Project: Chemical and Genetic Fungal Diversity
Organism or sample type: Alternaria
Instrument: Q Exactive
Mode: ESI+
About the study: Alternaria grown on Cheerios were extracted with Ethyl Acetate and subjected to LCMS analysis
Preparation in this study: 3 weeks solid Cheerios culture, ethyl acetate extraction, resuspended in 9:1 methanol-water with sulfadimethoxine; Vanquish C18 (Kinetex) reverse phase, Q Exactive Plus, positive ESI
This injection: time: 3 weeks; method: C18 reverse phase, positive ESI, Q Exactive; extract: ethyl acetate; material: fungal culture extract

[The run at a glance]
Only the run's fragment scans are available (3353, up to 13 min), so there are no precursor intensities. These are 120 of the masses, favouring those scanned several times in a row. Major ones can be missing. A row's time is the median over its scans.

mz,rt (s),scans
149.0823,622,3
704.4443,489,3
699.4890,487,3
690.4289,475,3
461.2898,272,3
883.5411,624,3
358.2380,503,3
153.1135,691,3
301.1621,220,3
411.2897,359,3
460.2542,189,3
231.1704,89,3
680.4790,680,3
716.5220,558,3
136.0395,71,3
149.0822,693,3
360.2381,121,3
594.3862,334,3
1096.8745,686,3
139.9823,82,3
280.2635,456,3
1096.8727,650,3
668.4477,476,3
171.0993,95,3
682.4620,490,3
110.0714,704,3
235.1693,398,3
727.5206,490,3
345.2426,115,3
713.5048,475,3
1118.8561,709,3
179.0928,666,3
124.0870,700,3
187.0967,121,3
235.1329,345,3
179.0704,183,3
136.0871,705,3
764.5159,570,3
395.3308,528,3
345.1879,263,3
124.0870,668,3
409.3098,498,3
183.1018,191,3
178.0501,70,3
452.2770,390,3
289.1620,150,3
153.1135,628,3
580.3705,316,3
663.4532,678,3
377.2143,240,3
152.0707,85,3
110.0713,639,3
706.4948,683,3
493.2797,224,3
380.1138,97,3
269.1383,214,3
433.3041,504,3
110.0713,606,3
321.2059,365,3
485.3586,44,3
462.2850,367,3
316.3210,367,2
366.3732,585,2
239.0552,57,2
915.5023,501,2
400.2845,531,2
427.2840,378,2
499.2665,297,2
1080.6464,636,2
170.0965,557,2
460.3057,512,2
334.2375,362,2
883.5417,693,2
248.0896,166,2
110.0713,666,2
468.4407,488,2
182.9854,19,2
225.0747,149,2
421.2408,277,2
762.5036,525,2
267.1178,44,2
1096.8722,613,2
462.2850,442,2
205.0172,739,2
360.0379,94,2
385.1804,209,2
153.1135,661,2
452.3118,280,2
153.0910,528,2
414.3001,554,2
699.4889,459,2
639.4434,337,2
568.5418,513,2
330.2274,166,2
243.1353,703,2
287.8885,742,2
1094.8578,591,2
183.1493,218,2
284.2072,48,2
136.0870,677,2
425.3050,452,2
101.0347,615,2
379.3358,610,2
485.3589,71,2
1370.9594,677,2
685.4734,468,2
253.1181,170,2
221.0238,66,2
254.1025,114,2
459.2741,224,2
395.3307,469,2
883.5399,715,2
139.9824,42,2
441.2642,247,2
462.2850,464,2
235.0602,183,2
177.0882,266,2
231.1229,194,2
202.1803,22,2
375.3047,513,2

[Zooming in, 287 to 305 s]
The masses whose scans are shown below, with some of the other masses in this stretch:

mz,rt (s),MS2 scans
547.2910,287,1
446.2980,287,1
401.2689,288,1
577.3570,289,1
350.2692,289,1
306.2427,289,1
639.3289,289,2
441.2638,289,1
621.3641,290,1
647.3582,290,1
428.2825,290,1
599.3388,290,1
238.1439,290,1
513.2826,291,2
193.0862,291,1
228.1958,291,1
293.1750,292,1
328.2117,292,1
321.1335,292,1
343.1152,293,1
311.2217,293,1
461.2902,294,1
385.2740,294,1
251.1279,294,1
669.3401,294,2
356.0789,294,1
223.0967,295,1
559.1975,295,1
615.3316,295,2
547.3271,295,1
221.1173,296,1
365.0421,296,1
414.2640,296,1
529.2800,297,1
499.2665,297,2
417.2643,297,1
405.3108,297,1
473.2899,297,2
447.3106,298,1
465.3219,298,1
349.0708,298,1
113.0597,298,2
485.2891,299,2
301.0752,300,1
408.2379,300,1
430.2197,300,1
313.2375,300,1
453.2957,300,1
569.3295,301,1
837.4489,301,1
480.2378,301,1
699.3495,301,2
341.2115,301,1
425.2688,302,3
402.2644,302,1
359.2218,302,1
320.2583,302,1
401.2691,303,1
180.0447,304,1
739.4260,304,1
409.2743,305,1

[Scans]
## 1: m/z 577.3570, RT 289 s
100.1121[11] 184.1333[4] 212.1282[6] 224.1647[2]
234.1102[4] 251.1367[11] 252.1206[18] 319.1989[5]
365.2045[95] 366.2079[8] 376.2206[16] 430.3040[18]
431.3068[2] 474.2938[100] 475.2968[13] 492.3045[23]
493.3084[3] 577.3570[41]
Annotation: Likely formula C28H50N4O7 ([M+Na]+, ion C28H50N4NaO7+). Estimated probability 0.94.
Peak assignments: m/z 577.3570 precursor; m/z 492.3045 C24H43N3NaO6+ loss of C4H7NO; m/z 474.2938 C24H41N3NaO5+; m/z 430.3040 C23H41N3NaO3+; m/z 376.2206 C18H31N3NaO4+; m/z 319.1989 C16H28N2NaO3+; m/z 252.1206 C11H19NNaO4+; m/z 251.1367 C11H20N2NaO3+; m/z 212.1282 C11H18NO3+; m/z 100.1121 C6H14N+

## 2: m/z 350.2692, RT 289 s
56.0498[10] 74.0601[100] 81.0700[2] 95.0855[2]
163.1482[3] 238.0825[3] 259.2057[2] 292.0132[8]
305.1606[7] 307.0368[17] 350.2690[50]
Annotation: Ion formula C21H36NO3+; adduct and structure open. Estimated probability 1.00.
Peak assignments: m/z 350.2690 precursor; m/z 74.0601 C3H8NO+; m/z 56.0498 C3H6N+

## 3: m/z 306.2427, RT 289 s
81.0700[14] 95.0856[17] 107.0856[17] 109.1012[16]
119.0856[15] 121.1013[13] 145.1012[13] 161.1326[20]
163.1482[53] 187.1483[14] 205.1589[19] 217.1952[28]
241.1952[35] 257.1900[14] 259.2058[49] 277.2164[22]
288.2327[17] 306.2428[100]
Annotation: Ion formula C19H32NO2+; adduct and structure open. Estimated probability 0.99.
Peak assignments: m/z 306.2428 precursor; m/z 288.2327 C19H30NO+ loss of H2O; m/z 277.2164 C18H29O2+ loss of CH3N; m/z 259.2058 C18H27O+ loss of CH5NO; m/z 257.1900 C18H25O+; m/z 241.1952 C18H25+; m/z 217.1952 C16H25+ loss of C3H7NO2; m/z 205.1589 C14H21O+; m/z 187.1483 C14H19+; m/z 163.1482 C12H19+; m/z 161.1326 C12H17+; m/z 145.1012 C11H13+; m/z 121.1013 C9H13+; m/z 119.0856 C9H11+; m/z 109.1012 C8H13+; m/z 107.0856 C8H11+; m/z 95.0856 C7H11+; m/z 81.0700 C6H9+

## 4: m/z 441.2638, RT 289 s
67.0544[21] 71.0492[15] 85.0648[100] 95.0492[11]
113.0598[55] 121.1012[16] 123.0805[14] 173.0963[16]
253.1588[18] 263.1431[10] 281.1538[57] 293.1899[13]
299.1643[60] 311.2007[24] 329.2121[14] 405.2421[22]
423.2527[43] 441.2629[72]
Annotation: Ion formula C27H37O5+; adduct and structure open. Estimated probability 1.00.
Peak assignments: m/z 441.2629 precursor; m/z 423.2527 C27H35O4+ loss of H2O; m/z 405.2421 C27H33O3+ loss of 2 H2O; m/z 329.2121 C21H29O3+; m/z 311.2007 C21H27O2+; m/z 299.1643 C19H23O3+; m/z 293.1899 C21H25O+; m/z 281.1538 C19H21O2+; m/z 263.1431 C19H19O+; m/z 253.1588 C18H21O+; m/z 173.0963 C12H13O+; m/z 123.0805 C8H11O+; m/z 121.1012 C9H13+; m/z 113.0598 C6H9O2+; m/z 95.0492 C6H7O+; m/z 85.0648 C5H9O+; m/z 71.0492 C4H7O+; m/z 67.0544 C5H7+

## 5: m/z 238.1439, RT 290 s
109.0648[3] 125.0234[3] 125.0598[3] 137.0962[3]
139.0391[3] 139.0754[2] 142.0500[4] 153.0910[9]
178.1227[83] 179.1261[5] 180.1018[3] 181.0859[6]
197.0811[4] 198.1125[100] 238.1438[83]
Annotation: Ion formula C13H20NO3+; adduct and structure open. Estimated probability 1.00.
Peak assignments: m/z 238.1438 precursor; m/z 198.1125 C10H16NO3+ loss of C3H4; m/z 181.0859 C10H13O3+ loss of C3H7N; m/z 178.1227 C11H16NO+ loss of C2H4O2; m/z 153.0910 C9H13O2+ loss of C4H7NO

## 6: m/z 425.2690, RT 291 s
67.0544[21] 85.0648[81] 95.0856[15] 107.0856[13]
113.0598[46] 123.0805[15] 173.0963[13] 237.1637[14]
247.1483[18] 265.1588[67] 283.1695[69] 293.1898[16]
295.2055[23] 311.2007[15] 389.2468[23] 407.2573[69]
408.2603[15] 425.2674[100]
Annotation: Ion formula C27H37O4+; adduct and structure open. Estimated probability 1.00.
Peak assignments: m/z 425.2674 precursor; m/z 407.2573 C27H35O3+ loss of H2O; m/z 389.2468 C27H33O2+ loss of 2 H2O; m/z 311.2007 C21H27O2+; m/z 295.2055 C21H27O+; m/z 293.1898 C21H25O+; m/z 283.1695 C19H23O2+; m/z 265.1588 C19H21O+; m/z 247.1483 C19H19+; m/z 237.1637 C18H21+; m/z 173.0963 C12H13O+; m/z 123.0805 C8H11O+; m/z 113.0598 C6H9O2+; m/z 107.0856 C8H11+; m/z 95.0856 C7H11+; m/z 85.0648 C5H9O+; m/z 67.0544 C5H7+

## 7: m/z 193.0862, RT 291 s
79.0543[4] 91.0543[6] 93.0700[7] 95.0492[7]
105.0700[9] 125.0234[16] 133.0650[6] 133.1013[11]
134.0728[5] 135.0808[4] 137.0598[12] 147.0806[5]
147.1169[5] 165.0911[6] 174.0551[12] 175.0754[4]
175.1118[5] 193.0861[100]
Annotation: Ion formula C11H13O3+; adduct and structure open. Estimated probability 1.00.
Peak assignments: m/z 193.0861 precursor; m/z 175.0754 C11H11O2+ loss of H2O; m/z 165.0911 C10H13O2+ loss of CO; m/z 147.0806 C10H11O+ loss of CH2O2; m/z 137.0598 C8H9O2+ loss of C3H4O; m/z 135.0808 C9H11O+ loss of C2H2O2; m/z 134.0728 C9H10O+•; m/z 133.0650 C9H9O+ loss of C2H4O2; m/z 125.0234 C6H5O3+ loss of C5H8; m/z 105.0700 C8H9+ loss of C3H4O3; m/z 95.0492 C6H7O+ loss of C5H6O2; m/z 93.0700 C7H9+; m/z 91.0543 C7H7+; m/z 79.0543 C6H7+
Chance of each structure for C11H12O3 [M+H]+: 4-methoxy-6-[(1E,3E)-penta-1,3-dienyl]pyran-2-one, CC=CC=Cc1cc(OC)cc(=O)o1, p=30%; something else, p=70%

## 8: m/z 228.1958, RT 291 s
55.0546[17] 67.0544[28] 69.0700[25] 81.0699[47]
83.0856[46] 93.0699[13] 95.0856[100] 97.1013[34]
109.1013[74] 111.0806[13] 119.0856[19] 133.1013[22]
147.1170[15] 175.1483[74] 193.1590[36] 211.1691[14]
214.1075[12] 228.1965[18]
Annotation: Ion formula C13H26NO2+; adduct and structure open. Estimated probability 1.00. Class: Fatty Acyls.
Peak assignments: m/z 228.1965 precursor; m/z 211.1691 C13H23O2+ loss of NH3; m/z 193.1590 C13H21O+ loss of H2O + NH3; m/z 175.1483 C13H19+ loss of 2 H2O + NH3; m/z 147.1170 C11H15+; m/z 133.1013 C10H13+; m/z 119.0856 C9H11+; m/z 111.0806 C7H11O+; m/z 109.1013 C8H13+; m/z 97.1013 C7H13+; m/z 95.0856 C7H11+; m/z 93.0699 C7H9+; m/z 83.0856 C6H11+; m/z 81.0699 C6H9+; m/z 69.0700 C5H9+; m/z 67.0544 C5H7+; m/z 55.0546 C4H7+

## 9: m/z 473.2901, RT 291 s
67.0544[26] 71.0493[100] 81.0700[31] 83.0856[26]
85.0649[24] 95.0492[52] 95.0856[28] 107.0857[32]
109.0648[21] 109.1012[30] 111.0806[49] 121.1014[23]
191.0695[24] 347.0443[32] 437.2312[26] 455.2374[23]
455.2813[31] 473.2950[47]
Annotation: Ion formula C28H41O6+; adduct and structure open. Estimated probability 0.98.
Peak assignments: m/z 473.2950 precursor; m/z 191.0695 C11H11O3+; m/z 121.1014 C9H13+; m/z 111.0806 C7H11O+; m/z 109.1012 C8H13+; m/z 109.0648 C7H9O+; m/z 107.0857 C8H11+; m/z 95.0856 C7H11+; m/z 95.0492 C6H7O+; m/z 85.0649 C5H9O+; m/z 83.0856 C6H11+; m/z 81.0700 C6H9+; m/z 71.0493 C4H7O+; m/z 67.0544 C5H7+

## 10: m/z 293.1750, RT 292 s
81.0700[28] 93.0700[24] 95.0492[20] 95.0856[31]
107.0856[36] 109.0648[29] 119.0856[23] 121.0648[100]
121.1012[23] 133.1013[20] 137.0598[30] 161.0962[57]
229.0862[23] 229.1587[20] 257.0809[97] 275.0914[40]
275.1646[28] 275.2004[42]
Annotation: Ion formula C17H25O4+; adduct and structure open. Estimated probability 0.99.
Peak assignments: m/z 275.1646 C17H23O3+ loss of H2O; m/z 229.1587 C16H21O+ loss of CH2O2 + H2O; m/z 161.0962 C11H13O+; m/z 137.0598 C8H9O2+; m/z 133.1013 C10H13+; m/z 121.1012 C9H13+; m/z 121.0648 C8H9O+; m/z 119.0856 C9H11+; m/z 109.0648 C7H9O+; m/z 107.0856 C8H11+; m/z 95.0856 C7H11+; m/z 95.0492 C6H7O+; m/z 93.0700 C7H9+; m/z 81.0700 C6H9+

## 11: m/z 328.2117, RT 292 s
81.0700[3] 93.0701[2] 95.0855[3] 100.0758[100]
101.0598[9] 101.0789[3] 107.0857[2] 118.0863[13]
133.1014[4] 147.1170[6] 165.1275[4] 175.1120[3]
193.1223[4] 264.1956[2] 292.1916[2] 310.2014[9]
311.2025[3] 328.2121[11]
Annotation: Ion formula C17H30NO5+; adduct and structure open. Estimated probability 0.98.
Peak assignments: m/z 328.2121 precursor; m/z 310.2014 C17H28NO4+ loss of H2O; m/z 193.1223 C12H17O2+; m/z 165.1275 C11H17O+; m/z 147.1170 C11H15+; m/z 133.1014 C10H13+; m/z 118.0863 C5H12NO2+; m/z 101.0598 C5H9O2+; m/z 100.0758 C5H10NO+

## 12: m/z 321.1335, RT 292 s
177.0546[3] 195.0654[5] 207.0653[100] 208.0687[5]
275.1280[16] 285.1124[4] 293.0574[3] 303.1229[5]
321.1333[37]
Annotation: mycophenolic acid, C17H20O6, [M+H]+, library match (level 2). SMILES COc1c(C)c2c(c(O)c1CC=C(C)CCC(=O)O)C(=O)OC2. Belongs to Organoheterocyclic compounds / Isocoumarans.
Peak assignments: m/z 321.1333 precursor; m/z 303.1229 C17H19O5+ loss of H2O; m/z 285.1124 C17H17O4+ loss of 2 H2O; m/z 275.1280 C16H19O4+ loss of CH2O2; m/z 207.0653 C11H11O4+ (piece *Cc1c(O)c2c(c(C)c1OC)COC2=O); m/z 195.0654 C10H11O4+ (piece *c1c(O)c2c(c(C)c1OC)COC2=O); m/z 177.0546 C10H9O3+

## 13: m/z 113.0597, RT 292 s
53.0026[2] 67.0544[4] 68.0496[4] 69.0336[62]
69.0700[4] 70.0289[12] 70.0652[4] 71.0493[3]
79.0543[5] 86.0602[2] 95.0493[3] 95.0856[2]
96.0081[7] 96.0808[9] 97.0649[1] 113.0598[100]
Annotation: Ion formula C6H9O2+; adduct and structure open. Estimated probability 1.00.
Peak assignments: m/z 113.0598 precursor; m/z 95.0493 C6H7O+ loss of H2O; m/z 71.0493 C4H7O+ loss of C2H2O; m/z 69.0700 C5H9+ loss of CO2; m/z 69.0336 C4H5O+ loss of C2H4O; m/z 67.0544 C5H7+ loss of CH2O2
Chance of each structure for C6H10O3 [M+H-H2O]+: (Hydroxyethyl)methacrylate, C=C(C)C(=O)OCCO, p=39%; something else, p=61%

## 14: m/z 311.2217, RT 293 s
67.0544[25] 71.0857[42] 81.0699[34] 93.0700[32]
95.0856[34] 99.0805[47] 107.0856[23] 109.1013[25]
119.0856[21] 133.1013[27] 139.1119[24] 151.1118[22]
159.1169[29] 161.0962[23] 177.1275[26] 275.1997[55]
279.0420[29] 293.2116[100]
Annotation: Ion formula C18H31O4+; adduct and structure open. Estimated probability 1.00.
Peak assignments: m/z 293.2116 C18H29O3+ loss of H2O; m/z 275.1997 C18H27O2+ loss of 2 H2O; m/z 177.1275 C12H17O+; m/z 161.0962 C11H13O+; m/z 159.1169 C12H15+; m/z 151.1118 C10H15O+; m/z 139.1119 C9H15O+; m/z 133.1013 C10H13+; m/z 119.0856 C9H11+; m/z 109.1013 C8H13+; m/z 107.0856 C8H11+; m/z 99.0805 C6H11O+; m/z 95.0856 C7H11+; m/z 93.0700 C7H9+; m/z 81.0699 C6H9+; m/z 71.0857 C5H11+; m/z 67.0544 C5H7+

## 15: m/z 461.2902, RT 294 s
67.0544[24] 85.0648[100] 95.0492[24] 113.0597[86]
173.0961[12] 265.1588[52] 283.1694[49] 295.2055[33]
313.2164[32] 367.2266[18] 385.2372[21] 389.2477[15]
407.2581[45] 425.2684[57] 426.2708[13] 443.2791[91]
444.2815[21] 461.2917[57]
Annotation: Ion formula C27H41O6+; adduct and structure open. Estimated probability 1.00.
Peak assignments: m/z 461.2917 precursor; m/z 443.2791 C27H39O5+ loss of H2O; m/z 425.2684 C27H37O4+ loss of 2 H2O; m/z 407.2581 C27H35O3+ loss of 3 H2O; m/z 389.2477 C27H33O2+; m/z 385.2372 C24H33O4+ loss of C3H8O2; m/z 367.2266 C24H31O3+; m/z 313.2164 C21H29O2+; m/z 295.2055 C21H27O+; m/z 283.1694 C19H23O2+; m/z 173.0961 C12H13O+; m/z 113.0597 C6H9O2+; m/z 95.0492 C6H7O+; m/z 85.0648 C5H9O+; m/z 67.0544 C5H7+

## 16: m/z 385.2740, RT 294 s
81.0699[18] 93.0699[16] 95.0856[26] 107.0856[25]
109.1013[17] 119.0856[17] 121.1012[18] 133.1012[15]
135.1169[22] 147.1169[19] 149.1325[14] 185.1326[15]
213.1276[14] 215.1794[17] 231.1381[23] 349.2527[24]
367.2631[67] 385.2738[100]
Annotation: Ion formula C25H37O3+; adduct and structure open. Estimated probability 1.00.
Peak assignments: m/z 385.2738 precursor; m/z 367.2631 C25H35O2+ loss of H2O; m/z 349.2527 C25H33O+ loss of 2 H2O; m/z 231.1381 C15H19O2+; m/z 215.1794 C16H23+; m/z 213.1276 C15H17O+; m/z 185.1326 C14H17+; m/z 149.1325 C11H17+; m/z 147.1169 C11H15+; m/z 135.1169 C10H15+; m/z 133.1012 C10H13+; m/z 121.1012 C9H13+; m/z 119.0856 C9H11+; m/z 109.1013 C8H13+; m/z 107.0856 C8H11+; m/z 95.0856 C7H11+; m/z 93.0699 C7H9+; m/z 81.0699 C6H9+

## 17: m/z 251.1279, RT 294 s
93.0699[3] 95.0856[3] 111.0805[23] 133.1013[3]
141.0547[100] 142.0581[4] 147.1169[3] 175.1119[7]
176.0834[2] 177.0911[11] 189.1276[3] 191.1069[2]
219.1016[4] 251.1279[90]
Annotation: Likely formula C14H18O4 ([M+H]+, ion C14H19O4+). Estimated probability 0.90.
Peak assignments: m/z 251.1279 precursor; m/z 177.0911 C11H13O2+ loss of C3H6O2; m/z 175.1119 C12H15O+ loss of C2H4O3; m/z 141.0547 C7H9O3+; m/z 111.0805 C7H11O+

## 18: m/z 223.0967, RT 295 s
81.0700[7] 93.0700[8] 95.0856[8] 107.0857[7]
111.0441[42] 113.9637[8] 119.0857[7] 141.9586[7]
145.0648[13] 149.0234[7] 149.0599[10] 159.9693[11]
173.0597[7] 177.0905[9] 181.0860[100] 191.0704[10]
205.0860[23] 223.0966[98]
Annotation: Ion formula C12H15O4+; adduct and structure open. Estimated probability 1.00.
Peak assignments: m/z 223.0966 precursor; m/z 205.0860 C12H13O3+ loss of H2O; m/z 191.0704 C11H11O3+ loss of CH4O; m/z 181.0860 C10H13O3+ loss of C2H2O; m/z 177.0905 C11H13O2+ loss of CH2O2; m/z 173.0597 C11H9O2+; m/z 149.0599 C9H9O2+ loss of C3H6O2; m/z 149.0234 C8H5O3+ loss of C4H10O; m/z 145.0648 C10H9O+ loss of C2H6O3; m/z 119.0857 C9H11+; m/z 111.0441 C6H7O2+; m/z 107.0857 C8H11+; m/z 95.0856 C7H11+; m/z 93.0700 C7H9+; m/z 81.0700 C6H9+

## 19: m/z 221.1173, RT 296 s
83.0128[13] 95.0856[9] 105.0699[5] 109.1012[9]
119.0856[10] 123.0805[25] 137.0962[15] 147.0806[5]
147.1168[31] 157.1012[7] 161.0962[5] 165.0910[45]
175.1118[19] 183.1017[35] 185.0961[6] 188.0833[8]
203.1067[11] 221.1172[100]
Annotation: Ion formula C13H17O3+; adduct and structure open. Estimated probability 1.00.
Peak assignments: m/z 221.1172 precursor; m/z 203.1067 C13H15O2+ loss of H2O; m/z 188.0833 C12H12O2+•; m/z 185.0961 C13H13O+ loss of 2 H2O; m/z 183.1017 C10H15O3+ loss of C3H2; m/z 175.1118 C12H15O+ loss of CH2O2; m/z 165.0910 C10H13O2+ loss of C3H4O; m/z 161.0962 C11H13O+ loss of C2H4O2; m/z 157.1012 C12H13+ loss of CH2O2 + H2O; m/z 147.1168 C11H15+ loss of C2H2O3; m/z 147.0806 C10H11O+ loss of C3H6O2; m/z 137.0962 C9H13O+ loss of C4H4O2; m/z 123.0805 C8H11O+ loss of C5H6O2; m/z 119.0856 C9H11+; m/z 109.1012 C8H13+; m/z 105.0699 C8H9+; m/z 95.0856 C7H11+; m/z 83.0128 C4H3O2+

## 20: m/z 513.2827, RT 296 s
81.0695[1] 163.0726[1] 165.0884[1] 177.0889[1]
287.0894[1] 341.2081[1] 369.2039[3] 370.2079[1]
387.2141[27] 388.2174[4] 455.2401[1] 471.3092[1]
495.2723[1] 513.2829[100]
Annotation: Likely formula C28H42O7 ([M+Na]+, ion C28H42NaO7+). Estimated probability 0.96.
Peak assignments: m/z 513.2829 precursor; m/z 387.2141 C21H32NaO5+; m/z 369.2039 C21H30NaO4+

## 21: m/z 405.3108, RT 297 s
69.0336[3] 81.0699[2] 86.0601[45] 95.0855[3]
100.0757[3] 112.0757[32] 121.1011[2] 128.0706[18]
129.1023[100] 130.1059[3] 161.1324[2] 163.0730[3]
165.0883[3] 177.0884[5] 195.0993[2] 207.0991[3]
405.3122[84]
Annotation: Best ion formula, uncertain: C24H41N2O3+. Another ion of the same compound would help confirm this. Estimated probability 0.51.
Peak assignments: m/z 405.3122 precursor; m/z 129.1023 C6H13N2O+; m/z 128.0706 C6H10NO2+; m/z 112.0757 C6H10NO+; m/z 86.0601 C4H8NO+

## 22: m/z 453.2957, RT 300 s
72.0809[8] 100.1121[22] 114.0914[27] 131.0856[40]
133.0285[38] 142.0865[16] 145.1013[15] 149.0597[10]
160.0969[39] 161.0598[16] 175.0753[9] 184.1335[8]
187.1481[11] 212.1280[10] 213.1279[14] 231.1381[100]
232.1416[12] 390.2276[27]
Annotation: Level 3: related to the [M+NH4]+ ion of Berkedrimane B, CC(=O)NC(C(=O)OC1CCC(C)(C)C2CC=C3C(=O)OCC3(O)C12C)C(C)C, with +C2H4 (+28.0313 Da). 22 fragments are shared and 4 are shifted. Formula C24H37NO6, [M+NH4]+. The formula is firmer than the structure.
Peak assignments: m/z 390.2276 C22H32NO5+; m/z 231.1381 C15H19O2+; m/z 213.1279 C15H17O+; m/z 187.1481 C14H19+; m/z 175.0753 C11H11O2+; m/z 161.0598 C10H9O2+; m/z 160.0969 C7H14NO3+; m/z 149.0597 C9H9O2+; m/z 145.1013 C11H13+; m/z 142.0865 C7H12NO2+; m/z 133.0285 C8H5O2+; m/z 131.0856 C10H11+; m/z 114.0914 C6H12NO+; m/z 100.1121 C6H14N+; m/z 72.0809 C4H10N+

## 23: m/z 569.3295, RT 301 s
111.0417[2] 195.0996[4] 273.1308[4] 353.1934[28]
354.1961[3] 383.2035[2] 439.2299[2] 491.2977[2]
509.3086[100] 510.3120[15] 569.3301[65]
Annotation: Likely formula C28H50O10 ([M+Na]+, ion C28H50NaO10+). Estimated probability 0.99. Class: Prenol lipids.
Peak assignments: m/z 569.3301 precursor; m/z 509.3086 C26H46NaO8+ loss of C2H4O2; m/z 353.1934 C17H30NaO6+; m/z 195.0996 C9H16NaO3+
Chance of each structure for C28H50O10 [M+Na]+: Cosmosporaside H, CC(=O)OC(CC(O)C(C)(O)CCC=C(C)C)C(C)=CCOC(C(O)CO)C(O)C(CO)OCC=C(C)C, p=18%; something else, p=82%

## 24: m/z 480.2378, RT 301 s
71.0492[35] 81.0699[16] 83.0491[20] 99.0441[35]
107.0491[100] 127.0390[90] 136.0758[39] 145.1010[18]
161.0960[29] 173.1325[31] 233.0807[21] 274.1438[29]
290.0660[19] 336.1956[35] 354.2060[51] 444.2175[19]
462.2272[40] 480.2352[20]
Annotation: Ion formula C28H34NO6+; adduct and structure open. Estimated probability 0.98.
Peak assignments: m/z 480.2352 precursor; m/z 462.2272 C28H32NO5+ loss of H2O; m/z 444.2175 C28H30NO4+ loss of 2 H2O; m/z 354.2060 C22H28NO3+; m/z 336.1956 C22H26NO2+; m/z 290.0660 C14H12NO6+; m/z 274.1438 C16H20NO3+; m/z 233.0807 C13H13O4+; m/z 173.1325 C13H17+; m/z 161.0960 C11H13O+; m/z 145.1010 C11H13+; m/z 136.0758 C8H10NO+; m/z 127.0390 C6H7O3+; m/z 107.0491 C7H7O+; m/z 99.0441 C5H7O2+; m/z 83.0491 C5H7O+; m/z 81.0699 C6H9+; m/z 71.0492 C4H7O+

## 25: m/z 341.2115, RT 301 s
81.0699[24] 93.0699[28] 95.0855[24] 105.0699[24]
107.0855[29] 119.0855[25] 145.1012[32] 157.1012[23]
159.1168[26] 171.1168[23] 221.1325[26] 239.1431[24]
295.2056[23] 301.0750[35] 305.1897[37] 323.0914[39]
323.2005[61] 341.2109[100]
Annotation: Ion formula C22H29O3+; adduct and structure open. Estimated probability 1.00.
Peak assignments: m/z 341.2109 precursor; m/z 323.2005 C22H27O2+ loss of H2O; m/z 305.1897 C22H25O+ loss of 2 H2O; m/z 295.2056 C21H27O+ loss of CH2O2; m/z 239.1431 C17H19O+; m/z 221.1325 C17H17+; m/z 171.1168 C13H15+; m/z 159.1168 C12H15+; m/z 157.1012 C12H13+; m/z 145.1012 C11H13+; m/z 119.0855 C9H11+; m/z 107.0855 C8H11+; m/z 105.0699 C8H9+; m/z 95.0855 C7H11+; m/z 93.0699 C7H9+; m/z 81.0699 C6H9+

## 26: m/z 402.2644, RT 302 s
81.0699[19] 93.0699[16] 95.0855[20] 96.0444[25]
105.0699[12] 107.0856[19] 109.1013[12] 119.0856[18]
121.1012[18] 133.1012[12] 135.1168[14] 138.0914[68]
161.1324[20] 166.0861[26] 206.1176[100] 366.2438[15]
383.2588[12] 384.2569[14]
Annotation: Ion formula C24H36NO4+; adduct and structure open. Estimated probability 1.00.
Peak assignments: m/z 366.2438 C24H32NO2+ loss of 2 H2O; m/z 206.1176 C12H16NO2+; m/z 166.0861 C9H12NO2+; m/z 161.1324 C12H17+; m/z 138.0914 C8H12NO+; m/z 135.1168 C10H15+; m/z 133.1012 C10H13+; m/z 121.1012 C9H13+; m/z 119.0856 C9H11+; m/z 109.1013 C8H13+; m/z 107.0856 C8H11+; m/z 105.0699 C8H9+; m/z 96.0444 C5H6NO+; m/z 95.0855 C7H11+; m/z 93.0699 C7H9+; m/z 81.0699 C6H9+

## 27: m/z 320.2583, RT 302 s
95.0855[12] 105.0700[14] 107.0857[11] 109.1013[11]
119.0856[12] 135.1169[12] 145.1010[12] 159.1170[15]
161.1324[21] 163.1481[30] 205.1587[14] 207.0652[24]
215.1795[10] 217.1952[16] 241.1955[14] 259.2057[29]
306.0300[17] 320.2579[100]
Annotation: Ion formula C20H34NO2+; adduct and structure open. Estimated probability 0.99.
Peak assignments: m/z 320.2579 precursor; m/z 259.2057 C18H27O+ loss of C2H7NO; m/z 241.1955 C18H25+; m/z 217.1952 C16H25+; m/z 215.1795 C16H23+; m/z 205.1587 C14H21O+; m/z 163.1481 C12H19+; m/z 161.1324 C12H17+; m/z 159.1170 C12H15+; m/z 145.1010 C11H13+; m/z 135.1169 C10H15+; m/z 119.0856 C9H11+; m/z 109.1013 C8H13+; m/z 107.0857 C8H11+; m/z 105.0700 C8H9+; m/z 95.0855 C7H11+

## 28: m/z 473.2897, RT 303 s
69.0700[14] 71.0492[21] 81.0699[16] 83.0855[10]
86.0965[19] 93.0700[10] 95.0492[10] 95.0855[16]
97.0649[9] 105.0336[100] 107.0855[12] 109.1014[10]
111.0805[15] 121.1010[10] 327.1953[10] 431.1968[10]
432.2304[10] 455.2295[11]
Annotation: Level 4: C28H41O6+.
Peak assignments: m/z 327.1953 C21H27O3+; m/z 121.1010 C9H13+; m/z 111.0805 C7H11O+; m/z 109.1014 C8H13+; m/z 107.0855 C8H11+; m/z 105.0336 C7H5O+; m/z 97.0649 C6H9O+; m/z 95.0855 C7H11+; m/z 95.0492 C6H7O+; m/z 93.0700 C7H9+; m/z 83.0855 C6H11+; m/z 81.0699 C6H9+; m/z 71.0492 C4H7O+; m/z 69.0700 C5H9+

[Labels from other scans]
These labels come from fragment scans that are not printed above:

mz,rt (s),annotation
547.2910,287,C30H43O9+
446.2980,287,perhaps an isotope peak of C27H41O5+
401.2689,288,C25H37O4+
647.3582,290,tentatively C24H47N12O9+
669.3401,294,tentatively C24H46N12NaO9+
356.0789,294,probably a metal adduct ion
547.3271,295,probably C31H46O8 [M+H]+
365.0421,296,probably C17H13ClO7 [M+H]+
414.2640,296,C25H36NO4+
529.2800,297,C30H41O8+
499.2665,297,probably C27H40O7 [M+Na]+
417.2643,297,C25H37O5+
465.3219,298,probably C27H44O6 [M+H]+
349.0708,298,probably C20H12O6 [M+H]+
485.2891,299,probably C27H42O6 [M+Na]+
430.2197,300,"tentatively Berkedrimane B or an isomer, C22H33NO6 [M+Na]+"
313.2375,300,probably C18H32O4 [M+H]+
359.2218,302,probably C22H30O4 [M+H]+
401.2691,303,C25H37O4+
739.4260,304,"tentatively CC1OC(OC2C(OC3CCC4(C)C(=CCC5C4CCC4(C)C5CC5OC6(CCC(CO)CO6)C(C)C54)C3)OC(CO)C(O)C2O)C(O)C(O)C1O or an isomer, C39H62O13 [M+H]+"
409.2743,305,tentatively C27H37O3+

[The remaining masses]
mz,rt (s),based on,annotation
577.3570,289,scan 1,probably C28H50N4O7 [M+Na]+
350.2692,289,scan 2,C21H36NO3+
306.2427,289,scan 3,C19H32NO2+
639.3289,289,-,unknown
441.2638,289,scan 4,C27H37O5+
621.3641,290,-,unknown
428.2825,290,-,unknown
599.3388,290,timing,probably [M+2Na-H]+ of the molecule that gives 577.3570 (C28H50N4O7)
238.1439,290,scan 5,C13H20NO3+
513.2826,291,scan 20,probably C28H42O7 [M+Na]+
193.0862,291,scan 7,C11H13O3+
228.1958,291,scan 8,C13H26NO2+
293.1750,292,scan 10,C17H25O4+
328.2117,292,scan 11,C17H30NO5+
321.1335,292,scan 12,"putatively mycophenolic acid, C17H20O6 [M+H]+"
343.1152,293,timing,probably [M+Na]+ of the molecule that gives 321.1335 (putatively mycophenolic acid)
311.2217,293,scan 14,C18H31O4+
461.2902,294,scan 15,C27H41O6+
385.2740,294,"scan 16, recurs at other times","C25H37O3+ (perhaps background, or a peak's tail)"
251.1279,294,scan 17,probably C14H18O4 [M+H]+
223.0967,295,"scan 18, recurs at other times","C12H15O4+ (perhaps background, or a peak's tail)"
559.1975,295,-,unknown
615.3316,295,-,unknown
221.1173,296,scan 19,C13H17O3+
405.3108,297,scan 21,tentatively C24H41N2O3+
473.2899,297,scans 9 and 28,C28H41O6+
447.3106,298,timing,probably [M+H-H2O]+ of the molecule that gives 465.3219 (C27H44O6)
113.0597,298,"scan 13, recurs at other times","C6H9O2+ (perhaps background, or a peak's tail)"
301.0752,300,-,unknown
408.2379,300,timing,probably [M+H]+ of the molecule that gives 430.2197 (tentatively Berkedrimane B or an isomer)
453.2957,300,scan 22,probably C24H37NO6 [M+NH4]+
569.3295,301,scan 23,probably C28H50O10 [M+Na]+
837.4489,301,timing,probably [2M+Na]+ of the molecule that gives 430.2197 (tentatively Berkedrimane B or an isomer)
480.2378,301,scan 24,C28H34NO6+
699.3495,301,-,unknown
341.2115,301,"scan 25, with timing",probably [M+H-H2O]+ of the molecule that gives 359.2218 (C22H30O4)
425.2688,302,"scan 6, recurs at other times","C27H37O4+ (perhaps background, or a peak's tail)"
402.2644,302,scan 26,C24H36NO4+
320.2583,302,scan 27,C20H34NO2+
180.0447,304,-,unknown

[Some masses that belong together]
- At 289 s, 2 masses probably come from one molecule, C28H50N4O7: 577.3570 [M+Na]+ and 599.3388 [M+2Na-H]+.
- At 292 s, 2 masses probably come from one molecule, putatively mycophenolic acid (C17H20O6): 321.1335 [M+H]+ and 343.1152 [M+Na]+.
- At 298 s, 2 masses probably come from one molecule, C27H44O6: 465.3219 [M+H]+ and 447.3106 [M+H-H2O]+.
- At 300 s, 3 masses probably come from one molecule, tentatively Berkedrimane B or an isomer (C22H33NO6): 430.2197 [M+Na]+, 408.2379 [M+H]+ and 837.4489 [2M+Na]+.
- At 302 s, 2 masses probably come from one molecule, C22H30O4: 359.2218 [M+H]+ and 341.2115 [M+H-H2O]+.